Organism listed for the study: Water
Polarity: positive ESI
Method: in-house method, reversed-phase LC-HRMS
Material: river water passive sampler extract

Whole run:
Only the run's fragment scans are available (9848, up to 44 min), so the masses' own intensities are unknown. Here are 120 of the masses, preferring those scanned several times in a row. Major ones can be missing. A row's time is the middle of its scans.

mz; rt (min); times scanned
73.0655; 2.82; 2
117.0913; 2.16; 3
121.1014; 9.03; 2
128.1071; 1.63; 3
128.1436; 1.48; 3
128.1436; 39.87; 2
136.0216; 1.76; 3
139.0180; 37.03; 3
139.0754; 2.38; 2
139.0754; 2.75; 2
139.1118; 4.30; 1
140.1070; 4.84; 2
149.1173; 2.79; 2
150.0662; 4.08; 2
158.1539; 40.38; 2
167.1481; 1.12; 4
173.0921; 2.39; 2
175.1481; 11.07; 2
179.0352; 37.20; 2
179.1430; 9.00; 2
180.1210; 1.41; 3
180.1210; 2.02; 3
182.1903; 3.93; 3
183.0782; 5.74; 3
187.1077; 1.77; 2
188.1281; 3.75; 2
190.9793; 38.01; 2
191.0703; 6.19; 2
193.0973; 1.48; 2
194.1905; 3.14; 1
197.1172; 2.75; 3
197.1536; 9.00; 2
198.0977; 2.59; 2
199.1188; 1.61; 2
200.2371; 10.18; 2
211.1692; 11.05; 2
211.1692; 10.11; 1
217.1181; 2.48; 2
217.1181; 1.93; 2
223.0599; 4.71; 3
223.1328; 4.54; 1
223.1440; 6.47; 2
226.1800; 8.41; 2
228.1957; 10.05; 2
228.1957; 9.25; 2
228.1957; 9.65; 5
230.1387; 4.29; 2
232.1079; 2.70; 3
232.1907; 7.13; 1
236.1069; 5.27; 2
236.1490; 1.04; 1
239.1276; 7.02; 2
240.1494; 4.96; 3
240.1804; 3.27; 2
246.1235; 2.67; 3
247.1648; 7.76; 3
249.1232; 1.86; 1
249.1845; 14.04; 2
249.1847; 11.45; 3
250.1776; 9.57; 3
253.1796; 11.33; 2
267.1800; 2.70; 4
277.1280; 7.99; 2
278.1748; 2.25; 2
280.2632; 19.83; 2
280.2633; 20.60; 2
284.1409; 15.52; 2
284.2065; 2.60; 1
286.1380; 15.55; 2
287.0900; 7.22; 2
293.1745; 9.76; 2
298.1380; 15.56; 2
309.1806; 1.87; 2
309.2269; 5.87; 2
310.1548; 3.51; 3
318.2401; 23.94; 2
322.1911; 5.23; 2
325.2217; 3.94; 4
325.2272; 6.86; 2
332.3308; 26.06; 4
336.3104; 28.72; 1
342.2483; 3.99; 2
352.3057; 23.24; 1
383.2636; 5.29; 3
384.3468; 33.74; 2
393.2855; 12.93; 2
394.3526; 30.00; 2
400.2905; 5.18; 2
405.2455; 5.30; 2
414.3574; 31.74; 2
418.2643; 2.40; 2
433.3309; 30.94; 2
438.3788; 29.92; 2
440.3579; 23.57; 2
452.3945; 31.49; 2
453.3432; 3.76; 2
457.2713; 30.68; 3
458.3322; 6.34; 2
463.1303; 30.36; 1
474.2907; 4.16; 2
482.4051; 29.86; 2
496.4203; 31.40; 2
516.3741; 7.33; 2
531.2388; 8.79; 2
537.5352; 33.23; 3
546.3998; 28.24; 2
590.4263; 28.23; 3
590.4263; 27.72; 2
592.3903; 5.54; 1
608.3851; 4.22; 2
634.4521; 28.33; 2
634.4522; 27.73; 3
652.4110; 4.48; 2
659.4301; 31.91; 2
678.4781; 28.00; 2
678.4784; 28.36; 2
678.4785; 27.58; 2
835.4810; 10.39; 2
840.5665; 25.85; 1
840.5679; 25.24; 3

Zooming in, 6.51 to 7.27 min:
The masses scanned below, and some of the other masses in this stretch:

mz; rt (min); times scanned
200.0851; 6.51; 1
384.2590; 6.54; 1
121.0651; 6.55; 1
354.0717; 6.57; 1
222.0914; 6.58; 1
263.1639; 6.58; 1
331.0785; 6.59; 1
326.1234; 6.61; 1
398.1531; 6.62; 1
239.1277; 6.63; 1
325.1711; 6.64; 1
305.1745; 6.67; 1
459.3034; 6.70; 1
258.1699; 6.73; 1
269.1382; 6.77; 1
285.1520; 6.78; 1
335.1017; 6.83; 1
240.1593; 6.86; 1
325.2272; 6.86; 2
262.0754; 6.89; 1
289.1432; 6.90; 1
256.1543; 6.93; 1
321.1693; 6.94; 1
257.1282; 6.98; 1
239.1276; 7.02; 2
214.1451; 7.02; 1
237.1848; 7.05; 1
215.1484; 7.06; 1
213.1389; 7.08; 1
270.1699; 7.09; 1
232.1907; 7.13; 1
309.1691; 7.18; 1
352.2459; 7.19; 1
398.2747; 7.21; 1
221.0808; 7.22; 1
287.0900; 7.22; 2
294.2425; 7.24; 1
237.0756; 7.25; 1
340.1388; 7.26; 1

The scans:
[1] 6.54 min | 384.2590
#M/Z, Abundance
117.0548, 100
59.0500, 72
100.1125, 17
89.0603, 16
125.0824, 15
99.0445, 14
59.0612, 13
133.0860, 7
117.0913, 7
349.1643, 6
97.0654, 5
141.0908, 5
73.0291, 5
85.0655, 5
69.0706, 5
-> Ion formula probably C17H38NO8+.
Fragment ions:
  59.0500 C3H7O+
  69.0706 C5H9+
  73.0291 C3H5O2+
  85.0655 C5H9O+
  89.0603 C4H9O2+
  97.0654 C6H9O+
  99.0445 C5H7O2+
  100.1125 C6H14N+
  117.0548 C5H9O3+
  117.0913 C6H13O2+
  133.0860 C6H13O3+
  141.0908 C8H13O2+
Chance of each structure:
  COCCOCCOCCOCCOCCOCCOCCOCCN as [M+H]+ 0.09
  CCCCOCCOCCOCCOCCOCCOCC(=O)OC as [M+NH4]+ 0.08
  not listed 0.83

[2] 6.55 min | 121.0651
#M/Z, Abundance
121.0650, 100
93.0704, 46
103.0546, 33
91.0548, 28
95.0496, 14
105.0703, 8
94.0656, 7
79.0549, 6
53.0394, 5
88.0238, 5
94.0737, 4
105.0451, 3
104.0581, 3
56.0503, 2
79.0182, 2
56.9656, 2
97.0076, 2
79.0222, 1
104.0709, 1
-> Composition C8H9O+; not identified further.
Fragment ions:
  53.0394 C4H5+ (loss of C4H4O)
  79.0549 C6H7+ (loss of C2H2O)
  91.0548 C7H7+ (loss of CH2O)
  93.0704 C7H9+ (loss of CO)
  95.0496 C6H7O+ (loss of C2H2)
  103.0546 C8H7+ (loss of H2O)
  121.0650 precursor

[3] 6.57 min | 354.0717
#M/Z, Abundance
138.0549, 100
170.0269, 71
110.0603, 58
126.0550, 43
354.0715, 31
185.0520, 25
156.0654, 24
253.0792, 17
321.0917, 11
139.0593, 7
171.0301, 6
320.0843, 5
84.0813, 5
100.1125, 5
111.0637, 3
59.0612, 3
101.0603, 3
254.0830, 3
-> [M+H]+ of C15H13F2N3O3S. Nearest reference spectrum 4'-O-Demethyl pantoprazole sulfide, COc1c(CSc2nc3ccc(OC(F)F)cc3[nH]2)[nH]ccc1=O; the fit is partial, so an isomer is as likely.
Fragment ions:
  126.0550 C6H8NO2+
  138.0549 C7H8NO2+
  170.0269 C7H8NO2S+
  320.0843 C15H12F2N3O3+ (loss of H2S)
  321.0917 C15H13F2N3O3+•
  354.0715 precursor

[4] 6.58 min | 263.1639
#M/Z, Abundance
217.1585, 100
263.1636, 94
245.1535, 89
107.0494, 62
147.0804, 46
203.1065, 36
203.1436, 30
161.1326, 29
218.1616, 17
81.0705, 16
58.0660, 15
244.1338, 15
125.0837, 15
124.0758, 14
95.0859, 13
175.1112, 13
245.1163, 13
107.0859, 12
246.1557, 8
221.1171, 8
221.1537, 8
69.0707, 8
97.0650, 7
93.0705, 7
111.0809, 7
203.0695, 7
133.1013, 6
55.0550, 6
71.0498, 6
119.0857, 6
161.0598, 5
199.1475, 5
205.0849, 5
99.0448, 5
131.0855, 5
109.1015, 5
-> Composition C16H23O3+; not identified further. May be an in-source fragment.
Fragment ions:
  55.0550 C4H7+
  69.0707 C5H9+
  71.0498 C4H7O+
  81.0705 C6H9+
  93.0705 C7H9+
  95.0859 C7H11+
  97.0650 C6H9O+
  99.0448 C5H7O2+
  107.0494 C7H7O+
  107.0859 C8H11+
  109.1015 C8H13+
  111.0809 C7H11O+
  119.0857 C9H11+
  131.0855 C10H11+
  133.1013 C10H13+
  147.0804 C10H11O+
  161.0598 C10H9O2+
  161.1326 C12H17+
  175.1112 C12H15O+ (loss of C4H8O2)
  199.1475 C15H19+ (loss of CH2O2 + H2O)
  203.1065 C13H15O2+ (loss of C3H8O)
  203.1436 C14H19O+ (loss of C2H4O2)
  217.1585 C15H21O+ (loss of CH2O2)
  221.1171 C13H17O3+ (loss of C3H6)
  221.1537 C14H21O2+ (loss of C2H2O)
  245.1535 C16H21O2+ (loss of H2O)
  263.1636 precursor

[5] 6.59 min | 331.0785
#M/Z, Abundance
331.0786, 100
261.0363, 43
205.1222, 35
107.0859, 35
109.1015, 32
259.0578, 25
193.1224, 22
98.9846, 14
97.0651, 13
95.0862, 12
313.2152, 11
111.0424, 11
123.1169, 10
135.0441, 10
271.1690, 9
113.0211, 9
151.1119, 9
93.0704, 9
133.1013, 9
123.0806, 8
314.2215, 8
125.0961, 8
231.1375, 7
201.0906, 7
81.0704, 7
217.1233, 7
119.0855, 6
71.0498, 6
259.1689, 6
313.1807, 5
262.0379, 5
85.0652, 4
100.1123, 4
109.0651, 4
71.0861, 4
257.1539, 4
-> C15H16NaO7+; most likely C15H16O7 as [M+Na]+. No structure assigned. This ion alone may not settle the call.
Fragment ions:
  71.0498 C4H7O+
  71.0861 C5H11+
  81.0704 C6H9+
  85.0652 C5H9O+
  93.0704 C7H9+
  95.0862 C7H11+
  97.0651 C6H9O+
  107.0859 C8H11+
  109.0651 C7H9O+
  109.1015 C8H13+
  111.0424 C4H8NaO2+
  113.0211 C3H6NaO3+
  119.0855 C9H11+
  123.0806 C8H11O+
  125.0961 C8H13O+
  133.1013 C10H13+
  135.0441 C8H7O2+
  201.0906 C13H13O2+
  259.0578 C12H12NaO5+ (loss of C3H4O2)
  261.0363 C11H10NaO6+ (loss of C4H6O)
  331.0786 precursor

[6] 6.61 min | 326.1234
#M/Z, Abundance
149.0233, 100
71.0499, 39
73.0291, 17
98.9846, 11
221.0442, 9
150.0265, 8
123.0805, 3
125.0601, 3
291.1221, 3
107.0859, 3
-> Elutes with scan 5, and the two masses fit one molecule, C15H16O7, as [M+Na]+ there and [M+NH4]+ here. The ion is then C15H20NO7+.
Fragment ions:
  71.0499 C4H7O+
  73.0291 C3H5O2+
  149.0233 C8H5O3+
  221.0442 C11H9O5+

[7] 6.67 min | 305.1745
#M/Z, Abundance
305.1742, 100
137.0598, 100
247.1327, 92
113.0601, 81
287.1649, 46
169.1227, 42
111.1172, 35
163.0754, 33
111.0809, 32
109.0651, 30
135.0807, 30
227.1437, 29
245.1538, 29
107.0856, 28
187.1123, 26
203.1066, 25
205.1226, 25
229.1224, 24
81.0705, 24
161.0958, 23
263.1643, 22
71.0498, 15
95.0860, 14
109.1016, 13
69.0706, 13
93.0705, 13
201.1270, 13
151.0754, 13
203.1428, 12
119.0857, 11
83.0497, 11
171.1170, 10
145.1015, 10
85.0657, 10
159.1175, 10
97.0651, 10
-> Composition C18H25O4+; not identified further.
Fragment ions:
  69.0706 C5H9+
  71.0498 C4H7O+
  81.0705 C6H9+
  83.0497 C5H7O+
  85.0657 C5H9O+
  93.0705 C7H9+
  95.0860 C7H11+
  97.0651 C6H9O+
  107.0856 C8H11+
  109.0651 C7H9O+
  109.1016 C8H13+
  111.0809 C7H11O+
  111.1172 C8H15+
  113.0601 C6H9O2+
  119.0857 C9H11+
  135.0807 C9H11O+
  137.0598 C8H9O2+
  145.1015 C11H13+
  151.0754 C9H11O2+
  159.1175 C12H15+
  161.0958 C11H13O+
  163.0754 C10H11O2+
  169.1227 C10H17O2+
  171.1170 C13H15+
  187.1123 C13H15O+
  201.1270 C14H17O+
  203.1066 C13H15O2+
  203.1428 C14H19O+
  205.1226 C13H17O2+
  227.1437 C16H19O+ (loss of C2H6O3)
  229.1224 C15H17O2+ (loss of C3H8O2)
  245.1538 C16H21O2+ (loss of C2H4O2)
  247.1327 C15H19O3+ (loss of C3H6O)
  263.1643 C16H23O3+ (loss of C2H2O)
  287.1649 C18H23O3+ (loss of H2O)
  305.1742 precursor

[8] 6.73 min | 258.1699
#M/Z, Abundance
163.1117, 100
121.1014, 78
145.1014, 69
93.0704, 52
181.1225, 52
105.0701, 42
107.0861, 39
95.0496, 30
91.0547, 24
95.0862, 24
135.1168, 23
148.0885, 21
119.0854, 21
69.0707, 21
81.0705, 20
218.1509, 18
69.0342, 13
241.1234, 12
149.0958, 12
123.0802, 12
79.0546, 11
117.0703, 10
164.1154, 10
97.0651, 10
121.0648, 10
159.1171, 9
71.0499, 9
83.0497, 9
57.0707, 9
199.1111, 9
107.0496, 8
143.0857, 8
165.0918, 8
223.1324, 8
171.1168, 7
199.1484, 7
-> C13H24NO4+; most likely C13H20O4 as [M+NH4]+. No structure assigned.
Fragment ions:
  57.0707 C4H9+
  69.0342 C4H5O+
  69.0707 C5H9+
  71.0499 C4H7O+
  79.0546 C6H7+
  81.0705 C6H9+
  83.0497 C5H7O+
  91.0547 C7H7+
  93.0704 C7H9+
  95.0496 C6H7O+
  95.0862 C7H11+
  97.0651 C6H9O+
  105.0701 C8H9+
  107.0496 C7H7O+
  107.0861 C8H11+
  117.0703 C9H9+
  119.0854 C9H11+
  121.0648 C8H9O+
  121.1014 C9H13+
  123.0802 C8H11O+
  135.1168 C10H15+
  143.0857 C11H11+
  145.1014 C11H13+
  148.0885 C10H12O+•
  149.0958 C10H13O+
  159.1171 C12H15+
  163.1117 C11H15O+
  165.0918 C10H13O2+
  181.1225 C11H17O2+ (loss of C2H7NO2)
  223.1324 C13H19O3+ (loss of H2O + NH3)

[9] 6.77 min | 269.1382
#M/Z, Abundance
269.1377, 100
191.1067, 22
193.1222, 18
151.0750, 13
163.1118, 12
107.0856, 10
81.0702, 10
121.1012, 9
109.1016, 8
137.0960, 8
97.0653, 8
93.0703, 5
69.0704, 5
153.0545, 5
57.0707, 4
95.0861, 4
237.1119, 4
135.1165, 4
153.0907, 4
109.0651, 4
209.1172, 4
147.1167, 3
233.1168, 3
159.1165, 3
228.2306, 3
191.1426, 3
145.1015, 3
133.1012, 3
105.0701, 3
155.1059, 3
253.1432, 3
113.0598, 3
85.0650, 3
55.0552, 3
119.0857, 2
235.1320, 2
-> Composition C14H21O5+; not identified further.
Fragment ions:
  55.0552 C4H7+
  57.0707 C4H9+
  69.0704 C5H9+
  81.0702 C6H9+
  85.0650 C5H9O+
  93.0703 C7H9+
  95.0861 C7H11+
  97.0653 C6H9O+
  105.0701 C8H9+
  107.0856 C8H11+
  109.0651 C7H9O+
  109.1016 C8H13+
  113.0598 C6H9O2+
  119.0857 C9H11+
  121.1012 C9H13+
  133.1012 C10H13+
  135.1165 C10H15+
  137.0960 C9H13O+
  145.1015 C11H13+
  147.1167 C11H15+
  151.0750 C9H11O2+
  153.0545 C8H9O3+
  153.0907 C9H13O2+
  155.1059 C9H15O2+
  159.1165 C12H15+
  163.1118 C11H15O+
  191.1067 C12H15O2+ (loss of C2H6O3)
  191.1426 C13H19O+ (loss of CH2O4)
  193.1222 C12H17O2+ (loss of C2H4O3)
  209.1172 C12H17O3+ (loss of C2H4O2)
  233.1168 C14H17O3+ (loss of 2 H2O)
  237.1119 C13H17O4+ (loss of CH4O)
  269.1377 precursor

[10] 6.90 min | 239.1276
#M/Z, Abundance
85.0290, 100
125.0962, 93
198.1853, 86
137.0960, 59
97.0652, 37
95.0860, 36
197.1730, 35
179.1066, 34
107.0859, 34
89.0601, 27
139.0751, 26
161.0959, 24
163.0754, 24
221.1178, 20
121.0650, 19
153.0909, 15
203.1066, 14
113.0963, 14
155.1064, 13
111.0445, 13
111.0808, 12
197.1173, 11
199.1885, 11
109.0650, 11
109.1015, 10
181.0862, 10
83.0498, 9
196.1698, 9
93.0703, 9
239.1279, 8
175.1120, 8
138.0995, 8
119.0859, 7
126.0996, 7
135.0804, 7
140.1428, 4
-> C13H19O4+; most likely C13H18O4 as [M+H]+. No structure assigned.
Fragment ions:
  83.0498 C5H7O+
  85.0290 C4H5O2+
  89.0601 C4H9O2+
  93.0703 C7H9+
  95.0860 C7H11+
  97.0652 C6H9O+
  107.0859 C8H11+
  109.0650 C7H9O+
  109.1015 C8H13+
  111.0445 C6H7O2+
  111.0808 C7H11O+
  113.0963 C7H13O+
  119.0859 C9H11+
  121.0650 C8H9O+
  125.0962 C8H13O+
  135.0804 C9H11O+
  137.0960 C9H13O+
  139.0751 C8H11O2+
  153.0909 C9H13O2+ (loss of C4H6O2)
  155.1064 C9H15O2+ (loss of C4H4O2)
  161.0959 C11H13O+ (loss of C2H6O3)
  163.0754 C10H11O2+ (loss of C3H8O2)
  175.1120 C12H15O+ (loss of CH2O2 + H2O)
  179.1066 C11H15O2+ (loss of C2H4O2)
  181.0862 C10H13O3+ (loss of C3H6O)
  197.1173 C11H17O3+ (loss of C2H2O)
  203.1066 C13H15O2+ (loss of 2 H2O)
  221.1178 C13H17O3+ (loss of H2O)
  239.1279 precursor

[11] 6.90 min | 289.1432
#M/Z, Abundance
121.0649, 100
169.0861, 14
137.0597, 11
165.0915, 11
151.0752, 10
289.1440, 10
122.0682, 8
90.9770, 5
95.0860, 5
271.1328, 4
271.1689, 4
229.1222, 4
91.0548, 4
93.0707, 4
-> C17H21O4+; most likely C17H20O4 as [M+H]+. No structure assigned.
Fragment ions:
  95.0860 C7H11+
  121.0649 C8H9O+
  137.0597 C8H9O2+
  151.0752 C9H11O2+
  165.0915 C10H13O2+
  169.0861 C9H13O3+
  229.1222 C15H17O2+ (loss of C2H4O2)
  271.1328 C17H19O3+ (loss of H2O)
  289.1440 precursor

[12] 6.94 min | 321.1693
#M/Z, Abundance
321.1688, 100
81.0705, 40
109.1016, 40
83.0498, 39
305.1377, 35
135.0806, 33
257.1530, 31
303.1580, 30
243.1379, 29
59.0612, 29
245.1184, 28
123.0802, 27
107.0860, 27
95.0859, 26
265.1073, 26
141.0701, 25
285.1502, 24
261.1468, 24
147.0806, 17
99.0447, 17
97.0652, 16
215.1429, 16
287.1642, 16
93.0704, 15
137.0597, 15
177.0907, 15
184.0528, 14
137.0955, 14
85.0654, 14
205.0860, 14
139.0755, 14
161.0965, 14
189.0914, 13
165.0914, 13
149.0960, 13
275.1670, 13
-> Composition C18H25O5+; not identified further.
Fragment ions:
  81.0705 C6H9+
  83.0498 C5H7O+
  85.0654 C5H9O+
  93.0704 C7H9+
  95.0859 C7H11+
  97.0652 C6H9O+
  99.0447 C5H7O2+
  107.0860 C8H11+
  109.1016 C8H13+
  123.0802 C8H11O+
  135.0806 C9H11O+
  137.0597 C8H9O2+
  137.0955 C9H13O+
  139.0755 C8H11O2+
  141.0701 C11H9+
  147.0806 C10H11O+
  149.0960 C10H13O+
  161.0965 C11H13O+
  165.0914 C10H13O2+
  177.0907 C11H13O2+
  189.0914 C12H13O2+
  205.0860 C12H13O3+
  215.1429 C15H19O+
  243.1379 C16H19O2+ (loss of C2H6O3)
  257.1530 C17H21O2+ (loss of CH2O2 + H2O)
  265.1073 C14H17O5+ (loss of C4H8)
  305.1377 C17H21O5+ (loss of CH4)
  321.1688 precursor

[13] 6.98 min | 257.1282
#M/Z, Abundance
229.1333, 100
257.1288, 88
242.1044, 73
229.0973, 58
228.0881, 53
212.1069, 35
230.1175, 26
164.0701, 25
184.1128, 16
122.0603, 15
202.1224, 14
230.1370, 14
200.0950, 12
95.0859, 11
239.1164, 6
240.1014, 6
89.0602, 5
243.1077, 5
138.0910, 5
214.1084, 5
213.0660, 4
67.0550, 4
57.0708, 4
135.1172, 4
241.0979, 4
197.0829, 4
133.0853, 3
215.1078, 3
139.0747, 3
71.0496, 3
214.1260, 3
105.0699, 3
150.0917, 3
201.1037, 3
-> Composition C15H17N2O2+; not identified further.
Fragment ions:
  57.0708 C4H9+
  67.0550 C5H7+
  95.0859 C7H11+
  122.0603 C7H8NO+
  138.0910 C8H12NO+
  164.0701 C9H10NO2+ (loss of C6H7N)
  184.1128 C13H14N+ (loss of C2H3NO2)
  200.0950 C12H12N2O+•
  202.1224 C13H16NO+ (loss of C2HNO)
  212.1069 C14H14NO+ (loss of CH3NO)
  213.0660 C12H9N2O2+ (loss of C3H8)
  229.0973 C13H13N2O2+ (loss of C2H4)
  229.1333 C14H17N2O+ (loss of CO)
  230.1175 C14H16NO2+ (loss of HCN)
  240.1014 C15H14NO2+ (loss of NH3)
  242.1044 C14H14N2O2+•
  257.1288 precursor

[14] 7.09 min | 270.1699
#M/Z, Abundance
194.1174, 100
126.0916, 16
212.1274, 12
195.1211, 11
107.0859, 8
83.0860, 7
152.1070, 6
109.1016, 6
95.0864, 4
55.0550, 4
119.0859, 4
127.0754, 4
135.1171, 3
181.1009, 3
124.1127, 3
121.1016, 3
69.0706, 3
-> Composition C14H24NO4+; not identified further.
Fragment ions:
  83.0860 C6H11+
  95.0864 C7H11+
  107.0859 C8H11+
  109.1016 C8H13+
  126.0916 C7H12NO+
  152.1070 C9H14NO+
  194.1174 C11H16NO2+ (loss of C3H8O2)
  212.1274 C11H18NO3+ (loss of C3H6O)

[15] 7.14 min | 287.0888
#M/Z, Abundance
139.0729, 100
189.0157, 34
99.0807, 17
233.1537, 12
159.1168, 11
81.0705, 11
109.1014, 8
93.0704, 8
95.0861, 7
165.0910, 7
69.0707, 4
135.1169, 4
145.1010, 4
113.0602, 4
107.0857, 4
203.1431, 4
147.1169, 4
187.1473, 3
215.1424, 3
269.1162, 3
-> C14H16NaO5+; most likely C14H16O5 as [M+Na]+. No structure assigned.
Fragment ions:
  69.0707 C5H9+
  81.0705 C6H9+
  93.0704 C7H9+
  95.0861 C7H11+
  99.0807 C6H11O+
  109.1014 C8H13+
  135.1169 C10H15+
  139.0729 C6H12NaO2+
  145.1010 C11H13+
  159.1168 C12H15+
  165.0910 C10H13O2+
  189.0157 C8H6NaO4+ (loss of C6H10O)
Chance of each structure for C14H16O5 [M+Na]+:
  2-(5-oxohexoxycarbonyl)benzoic acid, CC(=O)CCCCOC(=O)c1ccccc1C(=O)O 0.14
  2-[4-(oxiran-2-yl)butoxycarbonyl]benzoic acid, O=C(O)c1ccccc1C(=O)OCCCCC1CO1 0.06
  not listed 0.80

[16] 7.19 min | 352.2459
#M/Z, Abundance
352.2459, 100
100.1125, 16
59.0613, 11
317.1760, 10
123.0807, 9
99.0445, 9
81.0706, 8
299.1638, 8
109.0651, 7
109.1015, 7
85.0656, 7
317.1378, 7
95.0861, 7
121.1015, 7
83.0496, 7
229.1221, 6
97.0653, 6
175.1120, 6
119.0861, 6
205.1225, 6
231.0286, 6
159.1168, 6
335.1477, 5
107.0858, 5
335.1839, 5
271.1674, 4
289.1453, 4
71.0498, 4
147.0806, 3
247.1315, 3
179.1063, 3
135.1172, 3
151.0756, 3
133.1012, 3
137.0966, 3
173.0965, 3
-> Low-mass fragments fit 151.0756 C9H11O2+, 137.0966 C9H13O+, 135.1172 C10H15+, 133.1012 C10H13+, 123.0807 C8H11O+, 121.1015 C9H13+, 109.1015 C8H13+, 109.0651 C7H9O+, 107.0858 C8H11+, 100.1125 C6H14N+, 99.0445 C5H7O2+, 97.0653 C6H9O+, 83.0496 C5H7O+.

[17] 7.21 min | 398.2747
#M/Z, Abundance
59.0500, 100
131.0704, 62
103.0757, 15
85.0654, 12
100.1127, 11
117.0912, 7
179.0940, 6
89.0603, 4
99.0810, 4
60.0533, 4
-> C18H40NO8+; most likely C18H36O8 as [M+NH4]+. No structure assigned.
Fragment ions:
  59.0500 C3H7O+
  85.0654 C5H9O+
  89.0603 C4H9O2+
  103.0757 C5H11O2+
  117.0912 C6H13O2+
  131.0704 C6H11O3+
Chance of each structure for C18H36O8 [M+NH4]+:
  CC(O)COC(C)COC(C)COC(C)COC(C)COC(C)C(=O)O (in silico) 0.20
  CC(O)COC(C)COC(C)COC(C)C(=O)OC(C)COC(C)CO 0.03
  not listed 0.77

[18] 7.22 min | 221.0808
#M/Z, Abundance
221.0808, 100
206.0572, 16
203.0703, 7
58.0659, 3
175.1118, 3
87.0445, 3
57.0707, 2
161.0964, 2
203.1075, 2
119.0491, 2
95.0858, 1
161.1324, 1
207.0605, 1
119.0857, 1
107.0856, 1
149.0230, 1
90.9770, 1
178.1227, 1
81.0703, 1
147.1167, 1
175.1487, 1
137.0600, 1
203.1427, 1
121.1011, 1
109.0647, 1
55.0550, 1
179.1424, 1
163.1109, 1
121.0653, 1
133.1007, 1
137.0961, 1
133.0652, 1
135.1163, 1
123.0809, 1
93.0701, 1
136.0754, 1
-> C12H13O4+; most likely C12H12O4 as [M+H]+. No structure assigned.
Fragment ions:
  55.0550 C4H7+
  57.0707 C4H9+
  81.0703 C6H9+
  87.0445 C4H7O2+
  93.0701 C7H9+
  107.0856 C8H11+
  109.0647 C7H9O+
  119.0491 C8H7O+
  119.0857 C9H11+
  121.0653 C8H9O+
  121.1011 C9H13+ (loss of C3O4)
  123.0809 C8H11O+ (loss of C4H2O3)
  133.0652 C9H9O+ (loss of C3H4O3)
  133.1007 C10H13+ (loss of C2O4)
  137.0600 C8H9O2+ (loss of C4H4O2)
  137.0961 C9H13O+ (loss of C3O3)
  149.0230 C8H5O3+ (loss of C4H8O)
  203.0703 C12H11O3+ (loss of H2O)
  206.0572 C11H10O4+•
  221.0808 precursor

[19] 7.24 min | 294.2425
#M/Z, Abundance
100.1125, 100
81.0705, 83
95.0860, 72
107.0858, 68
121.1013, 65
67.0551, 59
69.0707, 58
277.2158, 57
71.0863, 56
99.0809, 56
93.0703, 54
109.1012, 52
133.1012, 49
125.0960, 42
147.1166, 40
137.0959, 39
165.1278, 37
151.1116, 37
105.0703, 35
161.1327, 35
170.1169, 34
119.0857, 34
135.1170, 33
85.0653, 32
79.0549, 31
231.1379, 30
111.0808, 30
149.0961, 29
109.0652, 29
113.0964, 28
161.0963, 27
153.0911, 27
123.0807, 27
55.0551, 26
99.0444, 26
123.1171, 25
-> Composition C18H32NO2+; not identified further.
Fragment ions:
  55.0551 C4H7+
  67.0551 C5H7+
  69.0707 C5H9+
  71.0863 C5H11+
  79.0549 C6H7+
  81.0705 C6H9+
  85.0653 C5H9O+
  93.0703 C7H9+
  95.0860 C7H11+
  99.0444 C5H7O2+
  99.0809 C6H11O+
  105.0703 C8H9+
  107.0858 C8H11+
  109.0652 C7H9O+
  109.1012 C8H13+
  111.0808 C7H11O+
  113.0964 C7H13O+
  119.0857 C9H11+
  121.1013 C9H13+
  123.0807 C8H11O+
  123.1171 C9H15+
  125.0960 C8H13O+
  133.1012 C10H13+
  135.1170 C10H15+
  137.0959 C9H13O+
  147.1166 C11H15+
  149.0961 C10H13O+
  151.1116 C10H15O+
  153.0911 C9H13O2+
  161.0963 C11H13O+
  161.1327 C12H17+
  165.1278 C11H17O+
  170.1169 C9H16NO2+
  277.2158 C18H29O2+ (loss of NH3)

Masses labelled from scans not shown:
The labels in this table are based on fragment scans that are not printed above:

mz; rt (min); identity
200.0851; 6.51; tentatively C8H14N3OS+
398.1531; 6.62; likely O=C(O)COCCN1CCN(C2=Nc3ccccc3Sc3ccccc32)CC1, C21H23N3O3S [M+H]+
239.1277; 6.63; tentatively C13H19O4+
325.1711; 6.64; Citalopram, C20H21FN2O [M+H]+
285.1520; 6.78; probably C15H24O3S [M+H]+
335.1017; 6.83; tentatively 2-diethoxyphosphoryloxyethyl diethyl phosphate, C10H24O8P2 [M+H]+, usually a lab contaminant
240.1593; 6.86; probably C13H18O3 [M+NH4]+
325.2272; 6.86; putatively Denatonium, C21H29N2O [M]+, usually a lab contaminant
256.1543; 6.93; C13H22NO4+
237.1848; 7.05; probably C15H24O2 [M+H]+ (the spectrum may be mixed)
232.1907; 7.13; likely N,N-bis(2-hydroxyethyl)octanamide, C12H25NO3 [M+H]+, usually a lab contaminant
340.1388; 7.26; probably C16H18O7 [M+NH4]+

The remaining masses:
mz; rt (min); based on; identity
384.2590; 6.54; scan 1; tentatively C17H38NO8+
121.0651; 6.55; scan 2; C8H9O+
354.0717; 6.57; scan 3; tentatively 4'-O-Demethyl pantoprazole sulfide or an isomer, C15H13F2N3O3S [M+H]+
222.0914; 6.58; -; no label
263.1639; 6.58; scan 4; C16H23O3+
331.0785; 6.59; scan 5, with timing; probably [M+Na]+ of the molecule that gives 326.1234 (C15H16O7)
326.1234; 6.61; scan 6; probably C15H16O7 [M+NH4]+
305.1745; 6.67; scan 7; C18H25O4+
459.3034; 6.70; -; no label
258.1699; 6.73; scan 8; probably C13H20O4 [M+NH4]+
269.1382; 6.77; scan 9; C14H21O5+
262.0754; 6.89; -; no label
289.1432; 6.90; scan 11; probably C17H20O4 [M+H]+
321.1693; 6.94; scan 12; C18H25O5+
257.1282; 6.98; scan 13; C15H17N2O2+
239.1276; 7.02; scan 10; probably C13H18O4 [M+H]+
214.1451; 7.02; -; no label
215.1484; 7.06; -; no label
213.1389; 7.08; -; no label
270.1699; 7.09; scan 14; C14H24NO4+
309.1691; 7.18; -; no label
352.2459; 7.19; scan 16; no label
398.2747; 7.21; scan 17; probably C18H36O8 [M+NH4]+
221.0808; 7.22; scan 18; probably C12H12O4 [M+H]+
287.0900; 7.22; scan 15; probably C14H16O5 [M+Na]+
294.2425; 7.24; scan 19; C18H32NO2+
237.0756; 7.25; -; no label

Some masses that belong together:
- At 6.61 min, 2 masses probably come from one molecule, C15H16O7: 326.1234 [M+NH4]+ and 331.0785 [M+Na]+.